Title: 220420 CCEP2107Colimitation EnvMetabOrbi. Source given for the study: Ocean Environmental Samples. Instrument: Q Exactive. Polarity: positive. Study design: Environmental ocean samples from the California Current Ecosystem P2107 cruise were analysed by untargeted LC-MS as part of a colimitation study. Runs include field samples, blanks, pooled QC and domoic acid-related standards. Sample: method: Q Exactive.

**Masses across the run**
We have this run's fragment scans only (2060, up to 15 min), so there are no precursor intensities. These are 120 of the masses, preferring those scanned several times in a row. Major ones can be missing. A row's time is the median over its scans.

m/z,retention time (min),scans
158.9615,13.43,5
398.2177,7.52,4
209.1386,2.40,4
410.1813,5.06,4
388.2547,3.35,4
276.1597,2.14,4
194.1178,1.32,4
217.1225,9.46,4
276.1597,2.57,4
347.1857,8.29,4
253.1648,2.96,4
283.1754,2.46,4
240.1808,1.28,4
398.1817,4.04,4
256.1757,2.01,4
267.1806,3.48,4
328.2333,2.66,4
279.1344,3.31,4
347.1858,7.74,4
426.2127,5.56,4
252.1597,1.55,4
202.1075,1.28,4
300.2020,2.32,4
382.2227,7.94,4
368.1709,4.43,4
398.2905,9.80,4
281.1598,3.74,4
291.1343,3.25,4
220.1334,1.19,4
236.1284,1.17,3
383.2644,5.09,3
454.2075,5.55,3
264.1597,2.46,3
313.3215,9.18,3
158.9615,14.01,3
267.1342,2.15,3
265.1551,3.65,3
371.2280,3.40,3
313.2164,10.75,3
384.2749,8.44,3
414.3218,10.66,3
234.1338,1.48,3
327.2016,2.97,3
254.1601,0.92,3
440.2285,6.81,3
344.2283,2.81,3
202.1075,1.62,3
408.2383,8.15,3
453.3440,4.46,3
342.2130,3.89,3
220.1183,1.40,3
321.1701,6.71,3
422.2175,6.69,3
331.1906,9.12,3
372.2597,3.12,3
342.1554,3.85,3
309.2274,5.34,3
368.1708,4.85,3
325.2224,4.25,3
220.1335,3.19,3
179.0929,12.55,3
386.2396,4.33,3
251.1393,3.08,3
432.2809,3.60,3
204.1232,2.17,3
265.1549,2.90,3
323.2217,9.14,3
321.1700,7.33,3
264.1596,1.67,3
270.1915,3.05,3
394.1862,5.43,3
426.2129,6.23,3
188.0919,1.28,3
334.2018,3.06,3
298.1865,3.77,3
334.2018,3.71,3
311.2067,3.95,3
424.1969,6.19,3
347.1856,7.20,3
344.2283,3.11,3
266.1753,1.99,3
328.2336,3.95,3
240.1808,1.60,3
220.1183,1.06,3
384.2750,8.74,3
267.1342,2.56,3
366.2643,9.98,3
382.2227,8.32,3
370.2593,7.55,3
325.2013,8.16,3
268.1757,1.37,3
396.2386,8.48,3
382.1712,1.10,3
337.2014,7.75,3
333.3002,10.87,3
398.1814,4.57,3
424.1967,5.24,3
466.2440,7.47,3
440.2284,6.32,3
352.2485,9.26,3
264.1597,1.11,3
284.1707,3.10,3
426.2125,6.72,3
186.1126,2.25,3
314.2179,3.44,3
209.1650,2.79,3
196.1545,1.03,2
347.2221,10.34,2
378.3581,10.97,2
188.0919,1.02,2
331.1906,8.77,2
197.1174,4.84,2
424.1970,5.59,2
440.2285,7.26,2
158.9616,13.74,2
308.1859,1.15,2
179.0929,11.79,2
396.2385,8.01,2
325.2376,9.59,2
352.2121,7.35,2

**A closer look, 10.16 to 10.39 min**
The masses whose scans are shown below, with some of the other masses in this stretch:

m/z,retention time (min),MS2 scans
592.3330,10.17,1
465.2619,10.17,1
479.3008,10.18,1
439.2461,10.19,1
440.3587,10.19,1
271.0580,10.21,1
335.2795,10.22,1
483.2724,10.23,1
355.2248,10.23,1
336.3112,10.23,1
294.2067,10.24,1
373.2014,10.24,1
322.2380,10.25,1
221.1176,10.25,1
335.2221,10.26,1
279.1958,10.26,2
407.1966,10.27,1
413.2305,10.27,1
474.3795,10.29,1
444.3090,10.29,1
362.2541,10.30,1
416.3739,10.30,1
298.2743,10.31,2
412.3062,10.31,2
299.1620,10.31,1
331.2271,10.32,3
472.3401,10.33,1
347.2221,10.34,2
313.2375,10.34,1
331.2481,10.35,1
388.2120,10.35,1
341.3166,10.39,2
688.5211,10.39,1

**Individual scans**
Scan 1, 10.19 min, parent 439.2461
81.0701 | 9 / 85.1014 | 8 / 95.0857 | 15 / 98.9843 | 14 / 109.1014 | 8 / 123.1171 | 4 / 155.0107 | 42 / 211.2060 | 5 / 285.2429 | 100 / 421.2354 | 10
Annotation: Composition C20H40O8P+; not identified further. Estimated probability 0.97.
Peaks: m/z 421.2354 C20H38O7P+ (H2O lost); m/z 285.2429 C17H33O3+; m/z 211.2060 C14H27O+; m/z 155.0107 C3H8O5P+; m/z 123.1171 C9H15+; m/z 109.1014 C8H13+; m/z 98.9843 H4O4P+; m/z 95.0857 C7H11+; m/z 85.1014 C6H13+; m/z 81.0701 C6H9+

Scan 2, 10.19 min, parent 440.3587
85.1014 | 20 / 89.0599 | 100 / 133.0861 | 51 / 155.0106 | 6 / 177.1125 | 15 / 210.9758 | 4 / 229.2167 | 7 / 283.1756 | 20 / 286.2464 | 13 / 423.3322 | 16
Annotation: C22H50NO7+; most likely C22H46O7 as [M+NH4]+. No structure assigned. Estimated probability 0.97. Likely class: Organooxygen compounds.
Peaks: m/z 423.3322 C22H47O7+ (NH3 lost); m/z 283.1756 C12H27O7+; m/z 229.2167 C14H29O2+; m/z 177.1125 C8H17O4+; m/z 133.0861 C6H13O3+; m/z 89.0599 C4H9O2+; m/z 85.1014 C6H13+
Ranked candidates for C22H46O7 [M+NH4]+: 0.45 CCCCCCCCCCOCCOCCOCCOCCOCCOCCO; 0.06 CC(C)CCCCCCCOCCOCCOCCOCCOCCOCCO; 0.49 other

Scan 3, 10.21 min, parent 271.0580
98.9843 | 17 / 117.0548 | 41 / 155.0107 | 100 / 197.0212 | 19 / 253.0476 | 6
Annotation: Candidate ion formulas, none certain: C8H16O8P+ 0.79; C13H12NaO5+ 0.17. If right, neutral C8H15O8P, [M+H]+. Assuming C8H16O8P+: fragments: 253.0476 C8H14O7P+, 197.0212 C5H10O6P+, 155.0107 C3H8O5P+, 117.0548 C5H9O3+, 98.9843 H4O4P+.

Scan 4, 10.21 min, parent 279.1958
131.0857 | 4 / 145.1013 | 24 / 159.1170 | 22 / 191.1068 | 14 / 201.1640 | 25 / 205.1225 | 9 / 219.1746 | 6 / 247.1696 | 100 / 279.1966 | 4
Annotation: Composition C17H27O3+; not identified further. Estimated probability 1.00.
Peaks: m/z 279.1966 C17H27O3+ (precursor); m/z 247.1696 C16H23O2+ (CH4O lost); m/z 219.1746 C15H23O+ (C2H4O2 lost); m/z 205.1225 C13H17O2+ (C4H10O lost); m/z 201.1640 C15H21+ (C2H6O3 lost); m/z 191.1068 C12H15O2+ (C5H12O lost); m/z 159.1170 C12H15+; m/z 145.1013 C11H13+; m/z 131.0857 C10H11+

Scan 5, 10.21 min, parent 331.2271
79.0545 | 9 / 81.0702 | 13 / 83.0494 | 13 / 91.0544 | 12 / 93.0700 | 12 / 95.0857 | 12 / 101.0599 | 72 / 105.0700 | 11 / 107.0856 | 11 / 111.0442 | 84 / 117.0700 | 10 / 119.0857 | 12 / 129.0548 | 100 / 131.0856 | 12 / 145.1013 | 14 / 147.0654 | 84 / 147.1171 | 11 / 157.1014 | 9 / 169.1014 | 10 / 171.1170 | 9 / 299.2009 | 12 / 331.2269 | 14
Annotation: Composition C21H31O3+; not identified further. Estimated probability 1.00.
Peaks: m/z 331.2269 C21H31O3+ (precursor); m/z 299.2009 C20H27O2+ (CH4O lost); m/z 171.1170 C13H15+; m/z 169.1014 C13H13+; m/z 157.1014 C12H13+; m/z 147.1171 C11H15+; m/z 145.1013 C11H13+; m/z 131.0856 C10H11+; m/z 129.0548 C6H9O3+; m/z 119.0857 C9H11+; m/z 117.0700 C9H9+; m/z 111.0442 C6H7O2+; m/z 107.0856 C8H11+; m/z 105.0700 C8H9+; m/z 101.0599 C5H9O2+; m/z 95.0857 C7H11+; m/z 93.0700 C7H9+; m/z 91.0544 C7H7+; m/z 83.0494 C5H7O+; m/z 81.0702 C6H9+; m/z 79.0545 C6H7+

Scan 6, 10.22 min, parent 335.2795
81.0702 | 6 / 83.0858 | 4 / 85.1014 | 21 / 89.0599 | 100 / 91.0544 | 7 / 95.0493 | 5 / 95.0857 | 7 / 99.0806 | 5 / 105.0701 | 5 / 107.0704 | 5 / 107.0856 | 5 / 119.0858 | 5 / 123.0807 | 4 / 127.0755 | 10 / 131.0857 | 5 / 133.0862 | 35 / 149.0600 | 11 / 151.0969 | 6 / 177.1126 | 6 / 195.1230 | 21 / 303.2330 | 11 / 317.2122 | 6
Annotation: C18H39O5+; most likely C18H38O5 as [M+H]+. No structure assigned. Estimated probability 0.94. Likely class: Organooxygen compounds.
Peaks: m/z 195.1230 C8H19O5+; m/z 151.0969 C6H15O4+; m/z 131.0857 C10H11+; m/z 127.0755 C7H11O2+; m/z 123.0807 C8H11O+; m/z 119.0858 C9H11+; m/z 107.0856 C8H11+; m/z 107.0704 C4H11O3+; m/z 105.0701 C8H9+; m/z 99.0806 C6H11O+; m/z 95.0857 C7H11+; m/z 95.0493 C6H7O+; m/z 91.0544 C7H7+; m/z 85.1014 C6H13+; m/z 83.0858 C6H11+; m/z 81.0702 C6H9+

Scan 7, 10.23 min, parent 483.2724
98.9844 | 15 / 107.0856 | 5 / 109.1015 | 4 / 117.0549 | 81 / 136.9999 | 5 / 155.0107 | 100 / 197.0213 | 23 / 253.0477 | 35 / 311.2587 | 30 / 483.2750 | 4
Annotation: Lipid LPG 16:1 (C22H43O9P, [M+H]+); chains and positions are not fixed. Estimated probability 0.94.
Peaks: m/z 483.2750 C22H44O9P+ (precursor); m/z 311.2587 C19H35O3+; m/z 253.0477 C8H14O7P+; m/z 197.0213 C5H10O6P+; m/z 155.0107 C3H8O5P+; m/z 136.9999 C3H6O4P+; m/z 117.0549 C5H9O3+; m/z 109.1015 C8H13+; m/z 107.0856 C8H11+; m/z 98.9844 H4O4P+

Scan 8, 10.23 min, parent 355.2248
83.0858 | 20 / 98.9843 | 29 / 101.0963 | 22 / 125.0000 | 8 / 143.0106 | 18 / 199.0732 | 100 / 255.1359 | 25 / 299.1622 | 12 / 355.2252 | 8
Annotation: C16H36O6P+; most likely C16H35O6P as [M+H]+. No structure assigned. Estimated probability 0.99. Likely class: Organic phosphoric acids and derivatives.
Peaks: m/z 355.2252 C16H36O6P+ (precursor); m/z 299.1622 C12H28O6P+ (C4H8 lost); m/z 255.1359 C10H24O5P+; m/z 199.0732 C6H16O5P+; m/z 143.0106 C2H8O5P+; m/z 125.0000 C2H6O4P+; m/z 101.0963 C6H13O+; m/z 98.9843 H4O4P+; m/z 83.0858 C6H11+
Ranked candidates for C16H35O6P [M+H]+: 0.22 CCCCOCCOP(=O)(OCCCC)OCCOCCCC (in silico); 0.78 other

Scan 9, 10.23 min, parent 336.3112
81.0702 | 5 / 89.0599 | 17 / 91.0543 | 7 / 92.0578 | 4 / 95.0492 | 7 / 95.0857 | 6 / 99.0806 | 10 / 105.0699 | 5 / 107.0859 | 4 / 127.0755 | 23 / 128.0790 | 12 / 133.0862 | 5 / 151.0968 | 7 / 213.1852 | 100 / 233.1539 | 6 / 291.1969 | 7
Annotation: Best ion formula, uncertain: C18H42NO4+. Much of the strong signal is not assigned to this ion.

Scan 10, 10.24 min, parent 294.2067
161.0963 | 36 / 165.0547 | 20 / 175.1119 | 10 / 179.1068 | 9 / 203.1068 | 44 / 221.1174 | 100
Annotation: Composition C17H28NO3+; not identified further. Estimated probability 1.00. Likely class: Benzene and substituted derivatives.
Peaks: m/z 221.1174 C13H17O3+ (C4H11N lost); m/z 179.1068 C11H15O2+; m/z 175.1119 C12H15O+; m/z 165.0547 C9H9O3+; m/z 161.0963 C11H13O+

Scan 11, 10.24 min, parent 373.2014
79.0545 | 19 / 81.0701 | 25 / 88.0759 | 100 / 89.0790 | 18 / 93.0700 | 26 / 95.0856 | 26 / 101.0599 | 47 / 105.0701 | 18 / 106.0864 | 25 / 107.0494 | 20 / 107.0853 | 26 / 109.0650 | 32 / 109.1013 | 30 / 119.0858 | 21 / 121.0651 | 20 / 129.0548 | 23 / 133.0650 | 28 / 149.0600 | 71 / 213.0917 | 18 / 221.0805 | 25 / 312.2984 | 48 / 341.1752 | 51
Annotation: C22H29O5+; most likely C22H28O5 as [M+H]+. No structure assigned. Estimated probability 0.77.
Peaks: m/z 341.1752 C21H25O4+ (CH4O lost); m/z 221.0805 C12H13O4+; m/z 213.0917 C14H13O2+; m/z 149.0600 C9H9O2+; m/z 133.0650 C9H9O+; m/z 129.0548 C6H9O3+; m/z 121.0651 C8H9O+; m/z 119.0858 C9H11+; m/z 109.1013 C8H13+; m/z 109.0650 C7H9O+; m/z 107.0853 C8H11+; m/z 107.0494 C7H7O+; m/z 105.0701 C8H9+; m/z 101.0599 C5H9O2+; m/z 95.0856 C7H11+; m/z 93.0700 C7H9+; m/z 81.0701 C6H9+; m/z 79.0545 C6H7+

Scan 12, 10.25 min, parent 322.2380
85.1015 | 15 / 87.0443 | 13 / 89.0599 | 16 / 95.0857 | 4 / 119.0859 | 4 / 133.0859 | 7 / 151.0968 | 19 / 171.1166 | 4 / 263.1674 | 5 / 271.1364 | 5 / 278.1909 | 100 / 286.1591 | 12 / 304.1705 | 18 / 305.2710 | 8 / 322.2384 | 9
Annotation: C19H32NO3+; most likely C19H28O3 as [M+NH4]+. No structure assigned. Much of the strong signal is not assigned to this ion.

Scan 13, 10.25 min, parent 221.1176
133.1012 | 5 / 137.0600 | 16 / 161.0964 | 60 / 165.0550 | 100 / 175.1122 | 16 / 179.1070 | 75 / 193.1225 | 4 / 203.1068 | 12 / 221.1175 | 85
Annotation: Composition C13H17O3+; not identified further. Estimated probability 1.00.
Peaks: m/z 221.1175 C13H17O3+ (precursor); m/z 203.1068 C13H15O2+ (H2O lost); m/z 193.1225 C12H17O2+ (CO lost); m/z 179.1070 C11H15O2+ (C2H2O lost); m/z 175.1122 C12H15O+ (CH2O2 lost); m/z 165.0550 C9H9O3+ (C4H8 lost); m/z 161.0964 C11H13O+ (C2H4O2 lost); m/z 137.0600 C8H9O2+ (C5H8O lost); m/z 133.1012 C10H13+ (C3H4O3 lost)

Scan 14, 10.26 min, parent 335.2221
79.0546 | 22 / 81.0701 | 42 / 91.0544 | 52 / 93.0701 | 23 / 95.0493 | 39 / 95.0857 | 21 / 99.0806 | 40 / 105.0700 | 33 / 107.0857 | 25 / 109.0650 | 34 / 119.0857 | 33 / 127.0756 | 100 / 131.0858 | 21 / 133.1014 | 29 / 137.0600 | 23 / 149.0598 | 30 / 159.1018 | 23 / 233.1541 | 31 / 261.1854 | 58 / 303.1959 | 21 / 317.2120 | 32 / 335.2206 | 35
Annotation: C20H31O4+; most likely C20H30O4 as [M+H]+. No structure assigned. Estimated probability 0.79.
Peaks: m/z 335.2206 C20H31O4+ (precursor); m/z 317.2120 C20H29O3+ (H2O lost); m/z 303.1959 C19H27O3+ (CH4O lost); m/z 261.1854 C17H25O2+ (C3H6O2 lost); m/z 233.1541 C15H21O2+; m/z 159.1018 C8H15O3+; m/z 149.0598 C9H9O2+; m/z 137.0600 C8H9O2+; m/z 133.1014 C10H13+; m/z 131.0858 C10H11+; m/z 127.0756 C7H11O2+; m/z 119.0857 C9H11+; m/z 109.0650 C7H9O+; m/z 107.0857 C8H11+; m/z 105.0700 C8H9+; m/z 99.0806 C6H11O+; m/z 95.0857 C7H11+; m/z 95.0493 C6H7O+; m/z 93.0701 C7H9+; m/z 91.0544 C7H7+; m/z 81.0701 C6H9+; m/z 79.0546 C6H7+

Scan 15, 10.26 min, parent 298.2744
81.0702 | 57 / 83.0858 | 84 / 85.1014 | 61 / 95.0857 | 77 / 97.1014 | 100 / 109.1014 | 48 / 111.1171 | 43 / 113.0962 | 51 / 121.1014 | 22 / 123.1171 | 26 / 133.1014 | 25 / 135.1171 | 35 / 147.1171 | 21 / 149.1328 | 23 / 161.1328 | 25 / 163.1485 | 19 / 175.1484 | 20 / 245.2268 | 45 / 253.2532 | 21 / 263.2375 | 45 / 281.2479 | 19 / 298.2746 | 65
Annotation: Composition C18H36NO2+; not identified further. Estimated probability 1.00. Likely class: Fatty Acyls.
Peaks: m/z 298.2746 C18H36NO2+ (precursor); m/z 281.2479 C18H33O2+ (NH3 lost); m/z 263.2375 C18H31O+ (H2O + NH3 lost); m/z 253.2532 C17H33O+ (CH3NO lost); m/z 245.2268 C18H29+ (2 H2O + NH3 lost); m/z 163.1485 C12H19+; m/z 161.1328 C12H17+; m/z 149.1328 C11H17+; m/z 147.1171 C11H15+; m/z 135.1171 C10H15+; m/z 133.1014 C10H13+; m/z 123.1171 C9H15+; m/z 121.1014 C9H13+; m/z 113.0962 C7H13O+; m/z 111.1171 C8H15+; m/z 109.1014 C8H13+; m/z 97.1014 C7H13+; m/z 95.0857 C7H11+; m/z 85.1014 C6H13+; m/z 83.0858 C6H11+; m/z 81.0702 C6H9+

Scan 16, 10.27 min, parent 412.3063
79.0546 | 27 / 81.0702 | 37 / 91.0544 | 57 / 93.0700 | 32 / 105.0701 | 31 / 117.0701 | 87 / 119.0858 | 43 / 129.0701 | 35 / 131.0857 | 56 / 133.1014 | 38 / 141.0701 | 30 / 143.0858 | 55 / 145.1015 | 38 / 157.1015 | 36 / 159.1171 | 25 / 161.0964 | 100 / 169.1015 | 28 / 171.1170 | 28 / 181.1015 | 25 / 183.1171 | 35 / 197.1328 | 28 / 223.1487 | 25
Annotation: Composition C23H42NO5+; not identified further. Estimated probability 0.97.
Peaks: m/z 223.1487 C17H19+; m/z 197.1328 C15H17+; m/z 183.1171 C14H15+; m/z 181.1015 C14H13+; m/z 171.1170 C13H15+; m/z 169.1015 C13H13+; m/z 161.0964 C11H13O+; m/z 159.1171 C12H15+; m/z 157.1015 C12H13+; m/z 145.1015 C11H13+; m/z 143.0858 C11H11+; m/z 141.0701 C11H9+; m/z 133.1014 C10H13+; m/z 131.0857 C10H11+; m/z 129.0701 C10H9+; m/z 119.0858 C9H11+; m/z 117.0701 C9H9+; m/z 105.0701 C8H9+; m/z 93.0700 C7H9+; m/z 91.0544 C7H7+; m/z 81.0702 C6H9+; m/z 79.0546 C6H7+

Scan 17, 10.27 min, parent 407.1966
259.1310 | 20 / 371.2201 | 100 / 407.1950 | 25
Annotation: C21H33ClNaO4+; most likely C21H33ClO4 as [M+Na]+. No structure assigned. Estimated probability 0.98.
Peaks: m/z 407.1950 C21H33ClNaO4+ (precursor); m/z 371.2201 C21H32NaO4+ (HCl lost); m/z 259.1310 C14H20NaO3+
Ranked candidates for C21H33ClO4 [M+Na]+: 0.23 O=C(O)CCCC=CCC1C(Cl)CC(O)C1C=CC(O)C1CCCCC1; 0.09 COC(=O)CCCCCCC1C(Cl)CC(O)C1C#CC1(O)CCCCC1; 0.68 other

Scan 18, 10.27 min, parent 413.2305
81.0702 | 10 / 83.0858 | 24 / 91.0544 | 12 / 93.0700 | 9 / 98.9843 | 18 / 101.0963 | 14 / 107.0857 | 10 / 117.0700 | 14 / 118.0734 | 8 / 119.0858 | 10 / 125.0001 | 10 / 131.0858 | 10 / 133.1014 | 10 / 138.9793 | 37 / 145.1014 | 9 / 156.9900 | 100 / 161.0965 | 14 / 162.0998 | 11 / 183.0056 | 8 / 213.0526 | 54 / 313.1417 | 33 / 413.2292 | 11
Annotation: Best ion formula, uncertain: C18H38O8P+. Estimated probability 0.53.
Peaks: m/z 413.2292 C18H38O8P+ (precursor); m/z 313.1417 C12H26O7P+; m/z 213.0526 C6H14O6P+; m/z 183.0056 C4H8O6P+; m/z 161.0965 C11H13O+; m/z 156.9900 C2H6O6P+; m/z 145.1014 C11H13+; m/z 138.9793 C2H4O5P+; m/z 133.1014 C10H13+; m/z 131.0858 C10H11+; m/z 125.0001 C2H6O4P+; m/z 119.0858 C9H11+; m/z 117.0700 C9H9+; m/z 107.0857 C8H11+; m/z 101.0963 C6H13O+; m/z 98.9843 H4O4P+; m/z 93.0700 C7H9+; m/z 91.0544 C7H7+; m/z 83.0858 C6H11+; m/z 81.0702 C6H9+

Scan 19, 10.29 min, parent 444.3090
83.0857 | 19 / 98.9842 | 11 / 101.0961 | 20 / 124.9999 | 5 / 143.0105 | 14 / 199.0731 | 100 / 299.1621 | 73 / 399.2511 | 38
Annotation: C20H47NO7P+; most likely C20H43O7P as [M+NH4]+. No structure assigned. Estimated probability 0.85.
Peaks: m/z 399.2511 C18H40O7P+ (C2H7N lost); m/z 299.1621 C12H28O6P+; m/z 199.0731 C6H16O5P+; m/z 143.0105 C2H8O5P+; m/z 124.9999 C2H6O4P+; m/z 101.0961 C6H13O+; m/z 98.9842 H4O4P+; m/z 83.0857 C6H11+
Ranked candidates for C20H43O7P [M+NH4]+: 0.10 CCCCCCOCCOP(=O)(OCCOCCCC)OCCOCCCC (in silico); 0.90 other

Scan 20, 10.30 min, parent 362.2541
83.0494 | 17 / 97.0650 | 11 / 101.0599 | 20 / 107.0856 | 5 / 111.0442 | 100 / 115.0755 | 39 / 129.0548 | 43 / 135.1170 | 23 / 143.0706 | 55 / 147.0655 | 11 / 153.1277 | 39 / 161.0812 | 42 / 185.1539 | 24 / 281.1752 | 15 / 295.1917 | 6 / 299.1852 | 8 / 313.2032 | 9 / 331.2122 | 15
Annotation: C18H36NO6+; most likely C18H32O6 as [M+NH4]+. No structure assigned. Estimated probability 1.00. Likely class: Fatty Acyls.
Peaks: m/z 331.2122 C17H31O6+ (CH5N lost); m/z 299.1852 C16H27O5+; m/z 295.1917 C17H27O4+; m/z 281.1752 C16H25O4+; m/z 185.1539 C11H21O2+; m/z 161.0812 C7H13O4+; m/z 153.1277 C10H17O+; m/z 147.0655 C6H11O4+; m/z 143.0706 C7H11O3+; m/z 135.1170 C10H15+; m/z 129.0548 C6H9O3+; m/z 115.0755 C6H11O2+; m/z 111.0442 C6H7O2+; m/z 107.0856 C8H11+; m/z 101.0599 C5H9O2+; m/z 97.0650 C6H9O+; m/z 83.0494 C5H7O+

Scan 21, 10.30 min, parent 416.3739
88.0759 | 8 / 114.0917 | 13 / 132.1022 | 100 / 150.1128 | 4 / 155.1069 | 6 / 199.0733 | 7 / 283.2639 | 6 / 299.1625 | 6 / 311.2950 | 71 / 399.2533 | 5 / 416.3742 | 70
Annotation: [M+H]+ of C24H49NO4; a weak lead is CCCCCCCCCCCCCCCCCC(=O)OCCN(CCO)CCO or something close to it. Estimated probability 0.62. Likely class: Fatty Acyls.
Peaks: m/z 416.3742 C24H50NO4+ (precursor); m/z 311.2950 C20H39O2+; m/z 283.2639 C18H35O2+; m/z 155.1069 C9H15O2+; m/z 150.1128 C6H16NO3+; m/z 132.1022 C6H14NO2+; m/z 114.0917 C6H12NO+; m/z 88.0759 C4H10NO+

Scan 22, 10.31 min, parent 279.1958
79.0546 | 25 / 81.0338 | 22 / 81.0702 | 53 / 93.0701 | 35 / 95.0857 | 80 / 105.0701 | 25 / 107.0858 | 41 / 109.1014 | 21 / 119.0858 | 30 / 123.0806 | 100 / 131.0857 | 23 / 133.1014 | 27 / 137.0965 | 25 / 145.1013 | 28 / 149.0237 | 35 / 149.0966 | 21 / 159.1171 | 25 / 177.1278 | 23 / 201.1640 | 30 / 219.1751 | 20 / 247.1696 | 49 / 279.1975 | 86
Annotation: Composition C17H27O3+; not identified further. Estimated probability 0.99.
Peaks: m/z 279.1975 C17H27O3+ (precursor); m/z 247.1696 C16H23O2+ (CH4O lost); m/z 219.1751 C15H23O+ (C2H4O2 lost); m/z 201.1640 C15H21+ (C2H6O3 lost); m/z 177.1278 C12H17O+; m/z 159.1171 C12H15+; m/z 149.0966 C10H13O+; m/z 145.1013 C11H13+; m/z 137.0965 C9H13O+; m/z 133.1014 C10H13+; m/z 131.0857 C10H11+; m/z 123.0806 C8H11O+; m/z 119.0858 C9H11+; m/z 109.1014 C8H13+; m/z 107.0858 C8H11+; m/z 105.0701 C8H9+; m/z 95.0857 C7H11+; m/z 93.0701 C7H9+; m/z 81.0702 C6H9+; m/z 81.0338 C5H5O+; m/z 79.0546 C6H7+

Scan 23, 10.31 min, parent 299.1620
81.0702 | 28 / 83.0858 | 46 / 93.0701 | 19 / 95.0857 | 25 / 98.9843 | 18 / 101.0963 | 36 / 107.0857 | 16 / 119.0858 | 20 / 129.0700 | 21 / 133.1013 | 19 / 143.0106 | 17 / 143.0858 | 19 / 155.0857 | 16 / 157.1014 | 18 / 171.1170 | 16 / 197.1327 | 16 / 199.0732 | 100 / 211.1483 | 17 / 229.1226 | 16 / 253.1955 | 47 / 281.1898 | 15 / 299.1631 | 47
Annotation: Likely Bis(2-butoxyethyl) hydrogen phosphate, CCCCOCCOP(=O)(O)OCCOCCCC or a close isomer (C12H27O6P, [M+H]+). Estimated probability 0.80. Likely class: Organic phosphoric acids and derivatives.
Peaks: m/z 299.1631 C12H28O6P+ (precursor); m/z 199.0732 C6H16O5P+; m/z 157.1014 C12H13+; m/z 155.0857 C12H11+; m/z 143.0858 C11H11+; m/z 143.0106 C2H8O5P+; m/z 133.1013 C10H13+; m/z 129.0700 C10H9+; m/z 119.0858 C9H11+; m/z 107.0857 C8H11+; m/z 101.0963 C6H13O+; m/z 98.9843 H4O4P+; m/z 95.0857 C7H11+; m/z 93.0701 C7H9+; m/z 83.0858 C6H11+; m/z 81.0702 C6H9+
Ranked candidates for C12H27O6P [M+H]+: 0.30 Bis(2-butoxyethyl) hydrogen phosphate, CCCCOCCOP(=O)(O)OCCOCCCC; 0.70 other

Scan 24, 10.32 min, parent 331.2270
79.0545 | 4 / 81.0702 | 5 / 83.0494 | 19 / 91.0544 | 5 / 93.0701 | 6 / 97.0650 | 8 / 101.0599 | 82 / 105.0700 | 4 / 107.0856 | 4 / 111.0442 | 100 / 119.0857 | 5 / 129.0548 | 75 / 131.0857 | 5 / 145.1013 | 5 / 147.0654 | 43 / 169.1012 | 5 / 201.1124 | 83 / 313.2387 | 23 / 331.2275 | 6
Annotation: Composition C21H31O3+; not identified further. A better scan would help confirm this. Estimated probability 0.98.
Peaks: m/z 331.2275 C21H31O3+ (precursor); m/z 169.1012 C13H13+; m/z 145.1013 C11H13+; m/z 131.0857 C10H11+; m/z 129.0548 C6H9O3+; m/z 119.0857 C9H11+; m/z 111.0442 C6H7O2+; m/z 107.0856 C8H11+; m/z 105.0700 C8H9+; m/z 101.0599 C5H9O2+; m/z 97.0650 C6H9O+; m/z 93.0701 C7H9+; m/z 91.0544 C7H7+; m/z 83.0494 C5H7O+; m/z 81.0702 C6H9+; m/z 79.0545 C6H7+

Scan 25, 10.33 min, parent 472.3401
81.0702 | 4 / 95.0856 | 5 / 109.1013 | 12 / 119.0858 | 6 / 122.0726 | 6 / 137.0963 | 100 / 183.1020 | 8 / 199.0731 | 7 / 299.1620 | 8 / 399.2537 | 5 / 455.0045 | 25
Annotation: Best ion formula, uncertain: C27H47NNaO4+. This ion alone may not settle the call. Estimated probability 0.87.
Peaks: m/z 299.1620 C17H24NaO3+; m/z 199.0731 C11H12NaO2+; m/z 183.1020 C10H15O3+; m/z 137.0963 C9H13O+; m/z 119.0858 C9H11+; m/z 109.1013 C8H13+; m/z 95.0856 C7H11+; m/z 81.0702 C6H9+

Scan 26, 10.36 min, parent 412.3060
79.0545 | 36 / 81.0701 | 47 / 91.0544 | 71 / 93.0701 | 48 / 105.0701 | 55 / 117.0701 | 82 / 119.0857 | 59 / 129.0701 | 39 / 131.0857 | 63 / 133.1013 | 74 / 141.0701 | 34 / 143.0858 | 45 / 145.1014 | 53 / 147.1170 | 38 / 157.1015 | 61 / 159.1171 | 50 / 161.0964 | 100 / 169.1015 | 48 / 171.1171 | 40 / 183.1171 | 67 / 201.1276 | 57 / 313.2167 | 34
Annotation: Composition C23H42NO5+; not identified further. Estimated probability 0.97.
Peaks: m/z 313.2167 C21H29O2+; m/z 201.1276 C14H17O+; m/z 183.1171 C14H15+; m/z 171.1171 C13H15+; m/z 169.1015 C13H13+; m/z 161.0964 C11H13O+; m/z 159.1171 C12H15+; m/z 157.1015 C12H13+; m/z 147.1170 C11H15+; m/z 145.1014 C11H13+; m/z 143.0858 C11H11+; m/z 141.0701 C11H9+; m/z 133.1013 C10H13+; m/z 131.0857 C10H11+; m/z 129.0701 C10H9+; m/z 119.0857 C9H11+; m/z 117.0701 C9H9+; m/z 105.0701 C8H9+; m/z 93.0701 C7H9+; m/z 91.0544 C7H7+; m/z 81.0701 C6H9+; m/z 79.0545 C6H7+

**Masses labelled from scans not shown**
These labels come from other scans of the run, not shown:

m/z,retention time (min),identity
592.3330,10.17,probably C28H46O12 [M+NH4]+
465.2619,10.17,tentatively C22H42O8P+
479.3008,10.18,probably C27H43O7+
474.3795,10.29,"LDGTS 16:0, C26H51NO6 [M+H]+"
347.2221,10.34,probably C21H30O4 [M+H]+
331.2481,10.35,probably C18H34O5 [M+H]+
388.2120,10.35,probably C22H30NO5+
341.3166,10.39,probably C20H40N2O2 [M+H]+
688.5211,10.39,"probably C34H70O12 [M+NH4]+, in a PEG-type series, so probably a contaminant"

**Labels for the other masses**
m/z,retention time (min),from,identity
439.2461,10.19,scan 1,C20H40O8P+
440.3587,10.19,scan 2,probably C22H46O7 [M+NH4]+
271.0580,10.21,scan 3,unknown
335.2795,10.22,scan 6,probably C18H38O5 [M+H]+
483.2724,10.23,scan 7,"LPG 16:1, C22H43O9P [M+H]+"
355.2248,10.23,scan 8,probably C16H35O6P [M+H]+
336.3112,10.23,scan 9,"tentatively C18H42NO4+ (the spectrum may be mixed), in a PEG-type series, so probably a contaminant"
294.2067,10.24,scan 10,C17H28NO3+
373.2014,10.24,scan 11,probably C22H28O5 [M+H]+
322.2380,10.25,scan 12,probably C19H28O3 [M+NH4]+ (the spectrum may be mixed)
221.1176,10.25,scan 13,C13H17O3+
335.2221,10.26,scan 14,probably C20H30O4 [M+H]+
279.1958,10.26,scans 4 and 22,C17H27O3+
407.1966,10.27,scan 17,probably C21H33ClO4 [M+Na]+
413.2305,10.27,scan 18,tentatively C18H38O8P+
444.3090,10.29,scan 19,probably C20H43O7P [M+NH4]+
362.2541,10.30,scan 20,probably C18H32O6 [M+NH4]+
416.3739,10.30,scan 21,"tentatively CCCCCCCCCCCCCCCCCC(=O)OCCN(CCO)CCO or an isomer, C24H49NO4 [M+H]+, usually a lab contaminant"
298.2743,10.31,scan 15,C18H36NO2+
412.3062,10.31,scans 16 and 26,C23H42NO5+
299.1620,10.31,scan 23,"likely Bis(2-butoxyethyl) hydrogen phosphate or an isomer, C12H27O6P [M+H]+, usually a lab contaminant"
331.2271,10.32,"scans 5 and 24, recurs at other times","C21H31O3+ (perhaps background, or a peak's tail)"
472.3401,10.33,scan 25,tentatively C27H47NNaO4+
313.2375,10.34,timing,probably [M+H-H2O]+ of the molecule that gives 331.2481 (C18H34O5)

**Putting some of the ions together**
- At 10.35 min, 2 masses probably come from one molecule, C18H34O5: 331.2481 [M+H]+ and 313.2375 [M+H-H2O]+.